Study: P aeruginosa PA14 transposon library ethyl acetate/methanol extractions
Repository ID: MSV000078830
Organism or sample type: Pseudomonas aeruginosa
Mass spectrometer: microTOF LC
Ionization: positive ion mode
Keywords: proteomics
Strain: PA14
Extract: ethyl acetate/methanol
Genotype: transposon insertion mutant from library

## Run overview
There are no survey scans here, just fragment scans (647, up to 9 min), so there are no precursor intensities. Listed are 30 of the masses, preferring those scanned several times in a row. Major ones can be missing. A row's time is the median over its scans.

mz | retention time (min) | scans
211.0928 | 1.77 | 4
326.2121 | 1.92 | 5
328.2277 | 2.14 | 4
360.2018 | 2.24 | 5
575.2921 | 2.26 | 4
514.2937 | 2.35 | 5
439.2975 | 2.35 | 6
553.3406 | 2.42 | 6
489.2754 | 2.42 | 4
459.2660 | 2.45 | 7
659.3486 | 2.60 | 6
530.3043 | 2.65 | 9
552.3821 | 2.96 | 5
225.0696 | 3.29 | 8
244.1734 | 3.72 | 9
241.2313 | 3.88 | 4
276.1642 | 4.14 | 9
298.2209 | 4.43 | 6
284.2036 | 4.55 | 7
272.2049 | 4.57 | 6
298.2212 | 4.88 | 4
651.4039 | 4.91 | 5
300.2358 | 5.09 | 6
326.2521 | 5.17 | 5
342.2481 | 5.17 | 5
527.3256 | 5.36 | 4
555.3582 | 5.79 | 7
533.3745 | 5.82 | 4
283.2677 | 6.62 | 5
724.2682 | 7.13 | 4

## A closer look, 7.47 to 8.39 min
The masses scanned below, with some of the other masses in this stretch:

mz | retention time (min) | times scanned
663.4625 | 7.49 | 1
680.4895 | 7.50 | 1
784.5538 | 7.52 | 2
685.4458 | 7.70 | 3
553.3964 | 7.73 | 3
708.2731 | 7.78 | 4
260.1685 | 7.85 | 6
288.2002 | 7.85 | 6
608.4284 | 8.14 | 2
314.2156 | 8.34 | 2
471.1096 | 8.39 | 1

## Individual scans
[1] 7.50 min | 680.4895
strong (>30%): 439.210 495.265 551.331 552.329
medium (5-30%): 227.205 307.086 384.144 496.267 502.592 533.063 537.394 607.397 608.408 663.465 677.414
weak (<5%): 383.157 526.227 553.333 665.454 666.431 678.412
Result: Best ion formula, uncertain: C42H67NO4P+. A better scan would help confirm this. Confidence 0.52.
Fragment ions:
495.265 C30H40O4P+
551.331 C34H48O4P+
552.329 C33H47NO4P+
607.397 C38H56O4P+ (loss of C4H11N)

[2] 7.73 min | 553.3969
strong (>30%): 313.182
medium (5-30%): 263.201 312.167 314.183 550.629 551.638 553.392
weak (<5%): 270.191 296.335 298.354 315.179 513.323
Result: Best ion formula, uncertain: C30H58NaO5S+. Confidence 0.71.
Candidates for C30H58O5S [M+Na]+, with the chance of each:
Didodecyl 3,3'-sulphinylbispropionate, CCCCCCCCCCCCOC(=O)CC[S+]([O-])CCC(=O)OCCCCCCCCCCCC, p=0.37
none of these, p=0.63

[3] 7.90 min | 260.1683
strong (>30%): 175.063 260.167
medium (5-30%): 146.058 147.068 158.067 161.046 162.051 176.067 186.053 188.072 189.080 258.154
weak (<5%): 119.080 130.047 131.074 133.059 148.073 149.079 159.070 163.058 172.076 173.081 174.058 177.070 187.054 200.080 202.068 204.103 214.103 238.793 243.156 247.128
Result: Likely calcium adduct ion: CaC15H26N+. A better scan would help confirm this. Confidence 0.73.

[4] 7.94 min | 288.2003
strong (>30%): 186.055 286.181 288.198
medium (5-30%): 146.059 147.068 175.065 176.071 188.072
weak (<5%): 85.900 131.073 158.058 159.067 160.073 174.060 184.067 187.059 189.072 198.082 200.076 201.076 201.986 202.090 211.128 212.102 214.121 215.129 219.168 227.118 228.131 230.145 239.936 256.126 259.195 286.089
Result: Likely calcium adduct ion: CaC17H30N+. Confidence 0.56.

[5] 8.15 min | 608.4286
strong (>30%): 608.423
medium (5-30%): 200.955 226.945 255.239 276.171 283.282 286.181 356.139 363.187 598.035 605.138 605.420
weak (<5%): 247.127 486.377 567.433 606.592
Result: Best ion formula, uncertain: C31H63NO8P+. A better scan would help confirm this.

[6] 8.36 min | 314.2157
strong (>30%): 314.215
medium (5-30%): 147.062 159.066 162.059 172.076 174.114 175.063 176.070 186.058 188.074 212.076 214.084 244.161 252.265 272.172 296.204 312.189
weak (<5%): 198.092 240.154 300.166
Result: Best ion formula, uncertain: C20H28NO2+. A better scan would help confirm this.

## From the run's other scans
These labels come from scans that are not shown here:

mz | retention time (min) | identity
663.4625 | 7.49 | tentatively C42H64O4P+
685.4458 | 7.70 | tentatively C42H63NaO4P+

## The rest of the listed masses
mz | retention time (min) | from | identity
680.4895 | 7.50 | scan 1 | tentatively C42H67NO4P+
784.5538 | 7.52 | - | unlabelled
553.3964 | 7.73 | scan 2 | tentatively C30H58NaO5S+
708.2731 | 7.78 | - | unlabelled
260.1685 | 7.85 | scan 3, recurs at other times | probably a calcium adduct ion (perhaps background, or a peak's tail)
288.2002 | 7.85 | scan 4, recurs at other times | probably a calcium adduct ion (perhaps background, or a peak's tail)
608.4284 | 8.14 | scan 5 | tentatively C31H63NO8P+
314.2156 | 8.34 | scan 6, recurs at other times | tentatively C20H28NO2+ (perhaps background, or a peak's tail)
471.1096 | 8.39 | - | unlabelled